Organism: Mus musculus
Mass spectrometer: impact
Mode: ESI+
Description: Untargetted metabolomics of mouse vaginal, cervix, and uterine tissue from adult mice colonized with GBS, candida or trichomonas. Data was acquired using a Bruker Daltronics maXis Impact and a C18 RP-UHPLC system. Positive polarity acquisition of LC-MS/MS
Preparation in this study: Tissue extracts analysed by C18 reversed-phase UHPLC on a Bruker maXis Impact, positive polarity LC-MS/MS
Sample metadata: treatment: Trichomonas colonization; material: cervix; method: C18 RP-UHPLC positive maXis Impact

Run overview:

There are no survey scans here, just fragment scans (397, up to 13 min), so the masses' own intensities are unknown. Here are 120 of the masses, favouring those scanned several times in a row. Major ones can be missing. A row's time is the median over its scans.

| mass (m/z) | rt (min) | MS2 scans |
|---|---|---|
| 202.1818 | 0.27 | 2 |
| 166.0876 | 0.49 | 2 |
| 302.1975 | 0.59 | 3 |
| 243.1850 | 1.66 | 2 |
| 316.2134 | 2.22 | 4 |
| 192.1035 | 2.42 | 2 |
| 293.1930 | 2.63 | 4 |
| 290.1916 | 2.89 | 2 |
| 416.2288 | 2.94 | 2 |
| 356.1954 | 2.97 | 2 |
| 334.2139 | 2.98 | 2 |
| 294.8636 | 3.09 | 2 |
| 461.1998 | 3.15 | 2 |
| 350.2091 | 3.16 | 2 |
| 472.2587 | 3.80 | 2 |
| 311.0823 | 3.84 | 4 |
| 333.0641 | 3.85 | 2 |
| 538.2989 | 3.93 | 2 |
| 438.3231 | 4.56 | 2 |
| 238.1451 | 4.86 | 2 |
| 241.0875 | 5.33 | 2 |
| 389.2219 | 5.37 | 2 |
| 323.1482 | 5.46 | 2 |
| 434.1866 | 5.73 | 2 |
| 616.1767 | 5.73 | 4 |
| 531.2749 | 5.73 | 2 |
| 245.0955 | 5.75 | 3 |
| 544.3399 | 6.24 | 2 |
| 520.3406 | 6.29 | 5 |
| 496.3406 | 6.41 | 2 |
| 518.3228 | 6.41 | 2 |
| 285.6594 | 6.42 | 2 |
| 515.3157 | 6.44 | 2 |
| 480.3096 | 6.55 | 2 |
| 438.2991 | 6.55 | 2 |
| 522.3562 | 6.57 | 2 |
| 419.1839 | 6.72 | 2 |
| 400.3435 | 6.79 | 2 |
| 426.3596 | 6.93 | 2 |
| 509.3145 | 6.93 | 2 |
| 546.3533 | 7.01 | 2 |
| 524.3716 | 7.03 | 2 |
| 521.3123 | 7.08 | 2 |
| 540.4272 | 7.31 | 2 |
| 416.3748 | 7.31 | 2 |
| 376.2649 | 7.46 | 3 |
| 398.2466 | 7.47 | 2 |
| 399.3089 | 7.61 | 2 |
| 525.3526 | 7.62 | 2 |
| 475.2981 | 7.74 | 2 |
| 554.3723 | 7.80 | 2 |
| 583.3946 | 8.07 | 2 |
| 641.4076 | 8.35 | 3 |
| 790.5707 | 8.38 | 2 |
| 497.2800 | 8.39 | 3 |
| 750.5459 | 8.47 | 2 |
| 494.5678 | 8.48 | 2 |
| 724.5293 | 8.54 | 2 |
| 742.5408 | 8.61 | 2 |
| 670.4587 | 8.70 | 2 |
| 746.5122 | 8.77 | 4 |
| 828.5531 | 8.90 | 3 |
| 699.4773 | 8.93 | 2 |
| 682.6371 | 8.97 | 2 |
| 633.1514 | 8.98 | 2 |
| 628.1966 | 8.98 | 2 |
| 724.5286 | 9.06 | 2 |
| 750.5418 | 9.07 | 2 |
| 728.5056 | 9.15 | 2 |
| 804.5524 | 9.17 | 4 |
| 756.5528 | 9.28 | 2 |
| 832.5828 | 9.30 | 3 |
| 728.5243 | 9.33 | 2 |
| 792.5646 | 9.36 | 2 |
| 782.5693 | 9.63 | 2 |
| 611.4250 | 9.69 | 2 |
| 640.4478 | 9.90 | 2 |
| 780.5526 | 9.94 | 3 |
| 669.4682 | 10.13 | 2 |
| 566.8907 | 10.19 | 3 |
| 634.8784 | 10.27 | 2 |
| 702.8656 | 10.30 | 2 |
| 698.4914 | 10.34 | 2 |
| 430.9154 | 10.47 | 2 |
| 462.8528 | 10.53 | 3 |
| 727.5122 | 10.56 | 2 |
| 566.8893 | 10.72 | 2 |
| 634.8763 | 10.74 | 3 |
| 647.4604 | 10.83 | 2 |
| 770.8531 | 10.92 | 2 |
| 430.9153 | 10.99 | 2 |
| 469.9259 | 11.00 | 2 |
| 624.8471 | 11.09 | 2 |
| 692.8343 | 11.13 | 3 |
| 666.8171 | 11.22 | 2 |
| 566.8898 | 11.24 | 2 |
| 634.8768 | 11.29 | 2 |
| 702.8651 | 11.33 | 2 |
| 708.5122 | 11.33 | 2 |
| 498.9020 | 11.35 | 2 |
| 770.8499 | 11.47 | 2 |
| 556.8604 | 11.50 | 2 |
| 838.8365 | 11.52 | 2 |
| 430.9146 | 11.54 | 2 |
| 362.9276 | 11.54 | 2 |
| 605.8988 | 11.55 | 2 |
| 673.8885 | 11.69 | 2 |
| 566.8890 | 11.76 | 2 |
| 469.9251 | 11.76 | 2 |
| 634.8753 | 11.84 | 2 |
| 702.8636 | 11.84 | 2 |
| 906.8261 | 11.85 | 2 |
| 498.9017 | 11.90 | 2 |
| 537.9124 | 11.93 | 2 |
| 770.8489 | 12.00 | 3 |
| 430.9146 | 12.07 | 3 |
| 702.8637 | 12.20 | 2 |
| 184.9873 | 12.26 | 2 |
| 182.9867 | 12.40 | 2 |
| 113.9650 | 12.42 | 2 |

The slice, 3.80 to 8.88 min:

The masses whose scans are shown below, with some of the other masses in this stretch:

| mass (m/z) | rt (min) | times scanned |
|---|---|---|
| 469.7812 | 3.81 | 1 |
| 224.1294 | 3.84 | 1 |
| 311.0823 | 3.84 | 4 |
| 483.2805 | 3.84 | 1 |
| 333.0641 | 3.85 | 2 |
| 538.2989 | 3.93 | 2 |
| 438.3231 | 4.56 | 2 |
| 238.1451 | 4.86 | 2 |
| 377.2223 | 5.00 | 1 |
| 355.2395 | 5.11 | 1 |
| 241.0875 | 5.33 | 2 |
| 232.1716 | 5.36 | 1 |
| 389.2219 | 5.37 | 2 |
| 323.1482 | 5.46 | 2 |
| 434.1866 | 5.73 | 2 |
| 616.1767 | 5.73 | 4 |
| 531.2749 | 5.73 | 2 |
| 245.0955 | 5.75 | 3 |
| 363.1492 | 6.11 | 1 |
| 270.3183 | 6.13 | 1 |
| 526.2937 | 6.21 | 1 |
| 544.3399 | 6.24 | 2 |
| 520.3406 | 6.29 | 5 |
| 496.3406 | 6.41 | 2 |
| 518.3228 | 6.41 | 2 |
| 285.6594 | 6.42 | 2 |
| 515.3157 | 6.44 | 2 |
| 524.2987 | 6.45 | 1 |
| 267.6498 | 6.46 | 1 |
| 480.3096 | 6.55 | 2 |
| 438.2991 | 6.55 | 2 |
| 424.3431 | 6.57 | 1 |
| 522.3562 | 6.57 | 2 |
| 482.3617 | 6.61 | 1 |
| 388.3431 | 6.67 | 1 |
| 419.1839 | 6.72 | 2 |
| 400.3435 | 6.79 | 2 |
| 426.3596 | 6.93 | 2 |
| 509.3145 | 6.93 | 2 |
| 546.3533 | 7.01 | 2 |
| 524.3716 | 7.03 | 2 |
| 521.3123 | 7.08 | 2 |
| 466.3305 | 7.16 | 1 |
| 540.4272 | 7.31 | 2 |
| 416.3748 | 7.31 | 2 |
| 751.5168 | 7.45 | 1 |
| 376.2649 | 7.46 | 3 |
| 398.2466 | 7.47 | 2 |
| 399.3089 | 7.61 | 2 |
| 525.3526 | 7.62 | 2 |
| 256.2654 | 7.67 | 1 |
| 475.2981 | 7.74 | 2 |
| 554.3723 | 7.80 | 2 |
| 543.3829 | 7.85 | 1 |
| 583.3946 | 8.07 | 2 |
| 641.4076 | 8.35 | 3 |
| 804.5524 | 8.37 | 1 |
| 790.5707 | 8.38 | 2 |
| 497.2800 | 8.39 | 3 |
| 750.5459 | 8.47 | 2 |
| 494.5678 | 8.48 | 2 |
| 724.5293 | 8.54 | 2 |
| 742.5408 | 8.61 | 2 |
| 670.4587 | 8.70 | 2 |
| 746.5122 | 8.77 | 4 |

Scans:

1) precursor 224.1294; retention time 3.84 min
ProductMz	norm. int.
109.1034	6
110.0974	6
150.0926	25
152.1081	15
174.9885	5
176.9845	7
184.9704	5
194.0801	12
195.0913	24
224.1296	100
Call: Best ion formula, uncertain: C12H18NO3+.
Peak assignments:
m/z 110.0974 C7H12N+
m/z 150.0926 C9H12NO+ (loss of C3H6O2)
m/z 152.1081 C9H14NO+ (loss of C3H4O2)
m/z 195.0913 C10H13NO3+•
m/z 224.1296 C12H18NO3+ (precursor)

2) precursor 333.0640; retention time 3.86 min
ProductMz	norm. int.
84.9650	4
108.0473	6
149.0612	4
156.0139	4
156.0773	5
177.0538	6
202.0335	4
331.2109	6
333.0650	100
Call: Best ion formula, uncertain: C12H14N4NaO4S+.
Peak assignments:
m/z 149.0612 C9H9O2+
m/z 156.0139 C6H6NO2S+
m/z 177.0538 C8H10NaO3+
m/z 202.0335 C11H8NOS+
m/z 333.0650 C12H14N4NaO4S+ (precursor)

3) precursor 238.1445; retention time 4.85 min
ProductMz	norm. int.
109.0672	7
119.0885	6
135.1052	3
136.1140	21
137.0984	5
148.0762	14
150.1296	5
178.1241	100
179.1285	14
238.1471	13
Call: Likely formula C13H19NO3 ([M+H]+, ion C13H20NO3+).
Peak assignments:
m/z 136.1140 C9H14N+
m/z 137.0984 C9H13O+
m/z 148.0762 C9H10NO+ (loss of C4H10O2)
m/z 150.1296 C10H16N+ (loss of C3H4O3)
m/z 178.1241 C11H16NO+ (loss of C2H4O2)
m/z 238.1471 C13H20NO3+ (precursor)

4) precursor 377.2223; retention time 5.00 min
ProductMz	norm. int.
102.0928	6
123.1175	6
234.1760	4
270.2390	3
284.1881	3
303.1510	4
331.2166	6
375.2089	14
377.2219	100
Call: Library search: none. Candidate ion formulas, none certain: C17H34N2O5P+ 0.10. By mass alone: 123.1175 C9H15+, 102.0928 C5H12NO+.

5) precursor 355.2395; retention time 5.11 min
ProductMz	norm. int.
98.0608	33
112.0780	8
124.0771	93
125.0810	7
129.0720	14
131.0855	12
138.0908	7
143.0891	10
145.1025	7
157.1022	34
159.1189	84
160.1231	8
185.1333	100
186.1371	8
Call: Best ion formula, uncertain: C22H31N2O2+.
Peak assignments:
m/z 98.0608 C5H8NO+
m/z 124.0771 C7H10NO+
m/z 129.0720 C10H9+
m/z 145.1025 C11H13+
m/z 157.1022 C12H13+
m/z 159.1189 C12H15+
m/z 185.1333 C14H17+

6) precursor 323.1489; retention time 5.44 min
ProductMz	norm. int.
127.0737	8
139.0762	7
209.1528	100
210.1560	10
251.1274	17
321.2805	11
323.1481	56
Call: Best ion formula, uncertain: C15H24NaO6+. A better scan would help confirm this.
Peak assignments:
m/z 127.0737 C5H12NaO2+
m/z 139.0762 C8H11O2+
m/z 209.1528 C11H22NaO2+
m/z 251.1274 C12H20NaO4+ (loss of C3H4O2)
m/z 323.1481 C15H24NaO6+ (precursor)

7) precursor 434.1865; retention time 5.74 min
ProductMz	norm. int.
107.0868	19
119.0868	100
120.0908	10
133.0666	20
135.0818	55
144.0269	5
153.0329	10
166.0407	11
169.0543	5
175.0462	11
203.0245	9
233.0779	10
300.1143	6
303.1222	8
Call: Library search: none. No formula scored well. By mass alone: 119.0868 C9H11+, 107.0868 C8H11+.

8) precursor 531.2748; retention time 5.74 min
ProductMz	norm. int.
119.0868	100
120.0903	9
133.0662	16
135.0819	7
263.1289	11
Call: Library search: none. Candidate ion formulas, none certain: C29H40KN4O3+ 0.69. Top candidate: [M+K]+ of C29H40N4O3. If C29H40KN4O3+: assigned product ions: 263.1289 C11H20KN4O+, 135.0819 C9H11O+, 133.0662 C9H9O+, 119.0868 C9H11+.

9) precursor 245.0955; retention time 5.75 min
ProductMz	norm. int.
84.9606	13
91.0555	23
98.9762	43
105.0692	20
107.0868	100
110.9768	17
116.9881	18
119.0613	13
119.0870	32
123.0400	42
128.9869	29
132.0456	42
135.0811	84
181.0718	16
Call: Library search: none. No formula scored well. By mass alone: 119.0870 C9H11+, 107.0868 C8H11+, 91.0555 C7H7+. Often a marker: 91.0555 (benzyl or tropylium); isomers are possible.

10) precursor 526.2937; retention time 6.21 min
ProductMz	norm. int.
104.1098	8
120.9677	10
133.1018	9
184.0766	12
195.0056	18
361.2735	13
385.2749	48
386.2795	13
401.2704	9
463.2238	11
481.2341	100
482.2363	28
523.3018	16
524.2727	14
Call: Composition C27H45NO7P+; not identified further. A better scan would help confirm this.

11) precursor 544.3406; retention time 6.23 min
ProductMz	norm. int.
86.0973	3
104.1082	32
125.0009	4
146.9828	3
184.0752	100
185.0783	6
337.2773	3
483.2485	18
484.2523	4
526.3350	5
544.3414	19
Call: Likely the lipid LPC 20:4 (C28H50NO7P, [M+H]+).
Peak assignments:
m/z 104.1082 C5H14NO+
m/z 125.0009 C2H6O4P+
m/z 184.0752 C5H15NO4P+
m/z 526.3350 C28H49NO6P+ (loss of H2O)
m/z 544.3414 C28H51NO7P+ (precursor)

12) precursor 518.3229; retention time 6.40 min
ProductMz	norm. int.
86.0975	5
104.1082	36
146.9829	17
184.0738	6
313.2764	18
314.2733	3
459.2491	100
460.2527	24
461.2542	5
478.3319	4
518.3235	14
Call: Composition C24H50NNaO7P+; not identified further.

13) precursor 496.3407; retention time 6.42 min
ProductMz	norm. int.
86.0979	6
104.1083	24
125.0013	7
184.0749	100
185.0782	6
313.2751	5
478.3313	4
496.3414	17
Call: Lipid: LPC 16:0 (C24H50NO7P, [M+H]+). The spectrum gives chain length, not branching or attachment site.
Peak assignments:
m/z 86.0979 C5H12N+
m/z 104.1083 C5H14NO+
m/z 125.0013 C2H6O4P+
m/z 184.0749 C5H15NO4P+
m/z 313.2751 C19H37O3+
m/z 496.3414 C24H51NO7P+ (precursor)

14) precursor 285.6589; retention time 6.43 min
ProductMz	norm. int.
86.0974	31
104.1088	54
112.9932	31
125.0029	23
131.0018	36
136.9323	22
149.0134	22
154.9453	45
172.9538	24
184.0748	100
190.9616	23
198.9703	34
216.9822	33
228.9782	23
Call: Likely inorganic or metal-containing ion. A better scan would help confirm this.

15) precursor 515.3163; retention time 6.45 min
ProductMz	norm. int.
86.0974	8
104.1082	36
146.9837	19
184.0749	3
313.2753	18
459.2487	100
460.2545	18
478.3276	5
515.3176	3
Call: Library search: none. No formula scored well. By mass alone: 104.1082 C5H14NO+, 86.0974 C5H12N+. Often a marker: 104.1082 (choline); isomers are possible.

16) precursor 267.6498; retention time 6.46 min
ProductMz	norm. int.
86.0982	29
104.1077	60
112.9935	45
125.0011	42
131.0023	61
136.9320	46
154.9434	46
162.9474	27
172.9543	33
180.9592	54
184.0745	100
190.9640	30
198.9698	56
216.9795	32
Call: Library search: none. No formula scored well.

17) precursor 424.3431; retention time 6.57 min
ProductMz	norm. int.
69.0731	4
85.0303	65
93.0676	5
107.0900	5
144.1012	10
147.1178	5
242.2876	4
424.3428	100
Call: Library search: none. Candidate ion formulas, none certain: C25H46NO4+ 0.60. If C25H46NO4+: fragment formulas: 242.2876 C16H36N+, 147.1178 C11H15+, 85.0303 C4H5O2+.

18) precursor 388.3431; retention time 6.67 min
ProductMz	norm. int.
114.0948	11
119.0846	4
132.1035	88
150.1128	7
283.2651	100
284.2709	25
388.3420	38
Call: Likely 2-[bis(2-hydroxyethyl)amino]ethyl hexadecanoate, CCCCCCCCCCCCCCCC(=O)OCCN(CCO)CCO or a close isomer (C22H45NO4, [M+H]+).
Peak assignments:
m/z 132.1035 C6H14NO2+
m/z 283.2651 C18H35O2+
m/z 388.3420 C22H46NO4+ (precursor)

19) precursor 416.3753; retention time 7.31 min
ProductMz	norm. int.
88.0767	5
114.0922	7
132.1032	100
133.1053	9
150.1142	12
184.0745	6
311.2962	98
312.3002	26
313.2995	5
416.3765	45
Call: Tentatively CCCCCCCCCCCCCCCCCC(=O)OCCN(CCO)CCO or a related isomer (C24H49NO4, [M+H]+).
Peak assignments:
m/z 88.0767 C4H10NO+
m/z 114.0922 C6H12NO+
m/z 132.1032 C6H14NO2+
m/z 150.1142 C6H16NO3+
m/z 311.2962 C20H39O2+
m/z 416.3765 C24H50NO4+ (precursor)

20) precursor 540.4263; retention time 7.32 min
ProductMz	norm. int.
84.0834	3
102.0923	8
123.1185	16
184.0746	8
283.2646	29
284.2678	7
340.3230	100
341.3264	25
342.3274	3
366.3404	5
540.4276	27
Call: Likely formula C31H57NO6 ([M+H]+, ion C31H58NO6+). Likely class: Fatty Acyls.
Structure candidates for C31H57NO6 [M+H]+, most likely first:
CCCCCCCCCCCCCCCC(=O)OCCN1C(C)(C)CC(OC(=O)CCC(=O)O)CC1(C)C (in silico), p=23%
not listed, p=77%
Peak assignments:
m/z 102.0923 C5H12NO+
m/z 123.1185 C9H15+
m/z 283.2646 C18H35O2+
m/z 340.3230 C21H42NO2+
m/z 366.3404 C23H44NO2+
m/z 540.4276 C31H58NO6+ (precursor)

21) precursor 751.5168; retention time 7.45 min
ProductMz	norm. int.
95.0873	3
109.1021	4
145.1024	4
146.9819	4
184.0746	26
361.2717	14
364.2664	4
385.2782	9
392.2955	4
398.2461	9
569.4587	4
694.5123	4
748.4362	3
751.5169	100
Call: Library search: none. No formula scored well. By mass alone: 145.1024 C11H13+, 109.1021 C8H13+, 95.0873 C7H11+.

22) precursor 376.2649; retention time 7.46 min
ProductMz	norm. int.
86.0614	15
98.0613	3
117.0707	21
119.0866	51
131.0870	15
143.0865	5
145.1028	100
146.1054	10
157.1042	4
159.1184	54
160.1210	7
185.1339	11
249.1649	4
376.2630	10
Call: Likely formula C26H33NO ([M+H]+, ion C26H34NO+).
Peak assignments:
m/z 86.0614 C4H8NO+
m/z 117.0707 C9H9+
m/z 119.0866 C9H11+
m/z 131.0870 C10H11+
m/z 143.0865 C11H11+
m/z 145.1028 C11H13+
m/z 159.1184 C12H15+
m/z 185.1339 C14H17+
m/z 376.2630 C26H34NO+ (precursor)

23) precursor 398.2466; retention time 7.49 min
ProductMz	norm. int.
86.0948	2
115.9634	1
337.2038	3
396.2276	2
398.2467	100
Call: Elutes with scan 22, and together they fit one molecule, C26H33NO, as [M+H]+ there and [M+Na]+ here. That would make the ion C26H33NNaO+.

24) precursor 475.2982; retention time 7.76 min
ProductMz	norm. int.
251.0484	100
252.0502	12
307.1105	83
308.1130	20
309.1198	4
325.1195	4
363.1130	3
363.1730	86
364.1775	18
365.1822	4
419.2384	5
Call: Best ion formula, uncertain: C28H44O4P+. A better scan would help confirm this.

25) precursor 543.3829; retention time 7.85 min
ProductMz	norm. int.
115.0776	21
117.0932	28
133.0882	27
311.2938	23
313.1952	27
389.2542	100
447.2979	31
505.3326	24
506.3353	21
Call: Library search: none. No formula scored well. By mass alone: 133.0882 C6H13O3+, 117.0932 C6H13O2+. Often a marker: 133.0882 (polyethylene glycol unit); isomers are possible.

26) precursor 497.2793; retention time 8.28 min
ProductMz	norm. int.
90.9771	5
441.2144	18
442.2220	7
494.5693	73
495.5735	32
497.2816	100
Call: Composition C28H43NaO4P+; not identified further. Another ion of the same compound would help confirm this.

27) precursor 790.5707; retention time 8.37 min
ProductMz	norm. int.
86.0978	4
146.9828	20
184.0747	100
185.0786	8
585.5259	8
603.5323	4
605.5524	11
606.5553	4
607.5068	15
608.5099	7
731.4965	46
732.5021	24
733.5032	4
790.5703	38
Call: Best ion formula, uncertain: C44H82NNaO7P+.
Peak assignments:
m/z 146.9828 C2H5NaO4P+
m/z 585.5259 C37H70NaO3+
m/z 605.5524 C37H74NaO4+
m/z 732.5021 C40H72NNaO7P+ (loss of C4H10)

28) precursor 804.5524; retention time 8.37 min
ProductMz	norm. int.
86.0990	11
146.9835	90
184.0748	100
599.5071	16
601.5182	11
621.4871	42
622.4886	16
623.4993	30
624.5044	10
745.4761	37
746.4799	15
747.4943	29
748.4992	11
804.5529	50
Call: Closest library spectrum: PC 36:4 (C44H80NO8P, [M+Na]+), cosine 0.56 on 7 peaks; too weak to name it. No formula scored well.

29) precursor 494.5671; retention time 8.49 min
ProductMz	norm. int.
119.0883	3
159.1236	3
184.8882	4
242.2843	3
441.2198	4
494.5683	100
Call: Best ion formula, uncertain: C34H72N+.

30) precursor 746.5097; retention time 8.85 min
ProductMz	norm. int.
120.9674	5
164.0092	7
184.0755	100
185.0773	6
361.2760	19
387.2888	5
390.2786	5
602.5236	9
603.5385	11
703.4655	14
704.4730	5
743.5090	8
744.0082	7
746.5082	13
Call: Best ion formula, uncertain: C41H74NNaO7P+.
Peak assignments:
m/z 164.0092 C2H8NNaO4P+
m/z 387.2888 C23H40NaO3+
m/z 602.5236 C38H68NO4+
m/z 703.4655 C38H67NNaO7P+•
m/z 704.4730 C38H68NNaO7P+ (loss of C3H6)

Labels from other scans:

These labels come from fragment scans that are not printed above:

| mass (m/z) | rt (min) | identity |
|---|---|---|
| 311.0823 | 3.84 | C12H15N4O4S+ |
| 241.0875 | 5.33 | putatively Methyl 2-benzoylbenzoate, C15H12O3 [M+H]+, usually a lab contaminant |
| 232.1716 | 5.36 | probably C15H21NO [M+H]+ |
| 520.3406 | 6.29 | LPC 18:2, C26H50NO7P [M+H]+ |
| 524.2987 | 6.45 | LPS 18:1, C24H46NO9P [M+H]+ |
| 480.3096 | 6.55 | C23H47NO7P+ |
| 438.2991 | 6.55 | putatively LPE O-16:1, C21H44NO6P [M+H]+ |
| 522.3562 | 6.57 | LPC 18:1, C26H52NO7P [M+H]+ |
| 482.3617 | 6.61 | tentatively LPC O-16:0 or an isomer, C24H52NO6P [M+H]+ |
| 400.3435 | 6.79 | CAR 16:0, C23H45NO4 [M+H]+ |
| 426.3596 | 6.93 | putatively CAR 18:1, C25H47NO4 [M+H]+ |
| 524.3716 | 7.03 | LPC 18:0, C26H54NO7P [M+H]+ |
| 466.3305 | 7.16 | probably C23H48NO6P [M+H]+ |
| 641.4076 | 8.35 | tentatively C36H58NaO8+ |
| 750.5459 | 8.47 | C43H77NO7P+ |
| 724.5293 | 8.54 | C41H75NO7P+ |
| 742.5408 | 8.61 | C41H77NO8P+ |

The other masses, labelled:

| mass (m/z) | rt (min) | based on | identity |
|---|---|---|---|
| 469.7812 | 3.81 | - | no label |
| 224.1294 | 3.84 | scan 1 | tentatively C12H18NO3+ |
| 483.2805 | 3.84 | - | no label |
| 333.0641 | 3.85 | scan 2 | tentatively C12H14N4NaO4S+ |
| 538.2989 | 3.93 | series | probably a PEG-type polymer or detergent, in a series with steps of C2H4O |
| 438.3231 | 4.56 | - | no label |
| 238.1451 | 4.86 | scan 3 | probably C13H19NO3 [M+H]+ |
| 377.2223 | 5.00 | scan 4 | no label |
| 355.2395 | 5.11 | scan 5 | tentatively C22H31N2O2+ |
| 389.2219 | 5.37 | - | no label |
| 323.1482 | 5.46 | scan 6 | tentatively C15H24NaO6+ |
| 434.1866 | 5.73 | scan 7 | no label |
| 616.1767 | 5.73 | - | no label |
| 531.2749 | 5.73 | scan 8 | no label |
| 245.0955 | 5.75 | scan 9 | no label |
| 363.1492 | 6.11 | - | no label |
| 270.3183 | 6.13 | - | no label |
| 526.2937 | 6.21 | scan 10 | probably C27H45NO7P+ |
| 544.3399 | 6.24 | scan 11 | likely LPC 20:4, C28H50NO7P [M+H]+ |
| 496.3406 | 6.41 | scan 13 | LPC 16:0, C24H50NO7P [M+H]+ |
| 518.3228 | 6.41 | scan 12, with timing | probably [M+Na]+ of the molecule that gives 496.3406 (LPC 16:0) |
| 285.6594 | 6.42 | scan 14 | probably an inorganic or metal-containing ion |
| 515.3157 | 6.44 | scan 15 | no label |
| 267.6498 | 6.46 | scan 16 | no label |
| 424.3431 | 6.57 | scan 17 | no label |
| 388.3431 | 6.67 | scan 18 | likely 2-[bis(2-hydroxyethyl)amino]ethyl hexadecanoate or an isomer, C22H45NO4 [M+H]+, usually a lab contaminant |
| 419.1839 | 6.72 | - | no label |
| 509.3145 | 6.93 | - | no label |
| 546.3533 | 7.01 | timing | probably [M+Na]+ of the molecule that gives 524.3716 (LPC 18:0) |
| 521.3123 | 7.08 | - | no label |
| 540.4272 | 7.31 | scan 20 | probably C31H57NO6 [M+H]+ |
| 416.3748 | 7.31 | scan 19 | tentatively CCCCCCCCCCCCCCCCCC(=O)OCCN(CCO)CCO or an isomer, C24H49NO4 [M+H]+, usually a lab contaminant |
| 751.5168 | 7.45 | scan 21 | no label |
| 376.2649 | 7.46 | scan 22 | probably C26H33NO [M+H]+ |
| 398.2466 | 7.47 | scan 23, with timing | probably [M+Na]+ of the molecule that gives 376.2649 (C26H33NO) |
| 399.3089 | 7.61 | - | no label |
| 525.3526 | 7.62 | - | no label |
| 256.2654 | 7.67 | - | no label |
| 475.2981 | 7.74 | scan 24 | tentatively C28H44O4P+ |
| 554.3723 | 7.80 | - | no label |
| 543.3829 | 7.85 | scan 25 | no label |
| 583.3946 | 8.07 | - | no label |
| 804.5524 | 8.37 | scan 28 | no label |
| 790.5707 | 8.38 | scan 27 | tentatively C44H82NNaO7P+ |
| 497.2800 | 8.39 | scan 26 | probably C28H43NaO4P+ |
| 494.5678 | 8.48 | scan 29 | tentatively C34H72N+ |
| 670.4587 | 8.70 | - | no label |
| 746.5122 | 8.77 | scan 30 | tentatively C41H74NNaO7P+ |

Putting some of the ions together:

- At 6.41 min, 2 masses probably come from one molecule, LPC 16:0 (C24H50NO7P): 496.3406 [M+H]+ and 518.3228 [M+Na]+.
- At 7.03 min, 2 masses probably come from one molecule, LPC 18:0 (C26H54NO7P): 524.3716 [M+H]+ and 546.3533 [M+Na]+.
- At 7.46 min, 2 masses probably come from one molecule, C26H33NO: 376.2649 [M+H]+ and 398.2466 [M+Na]+.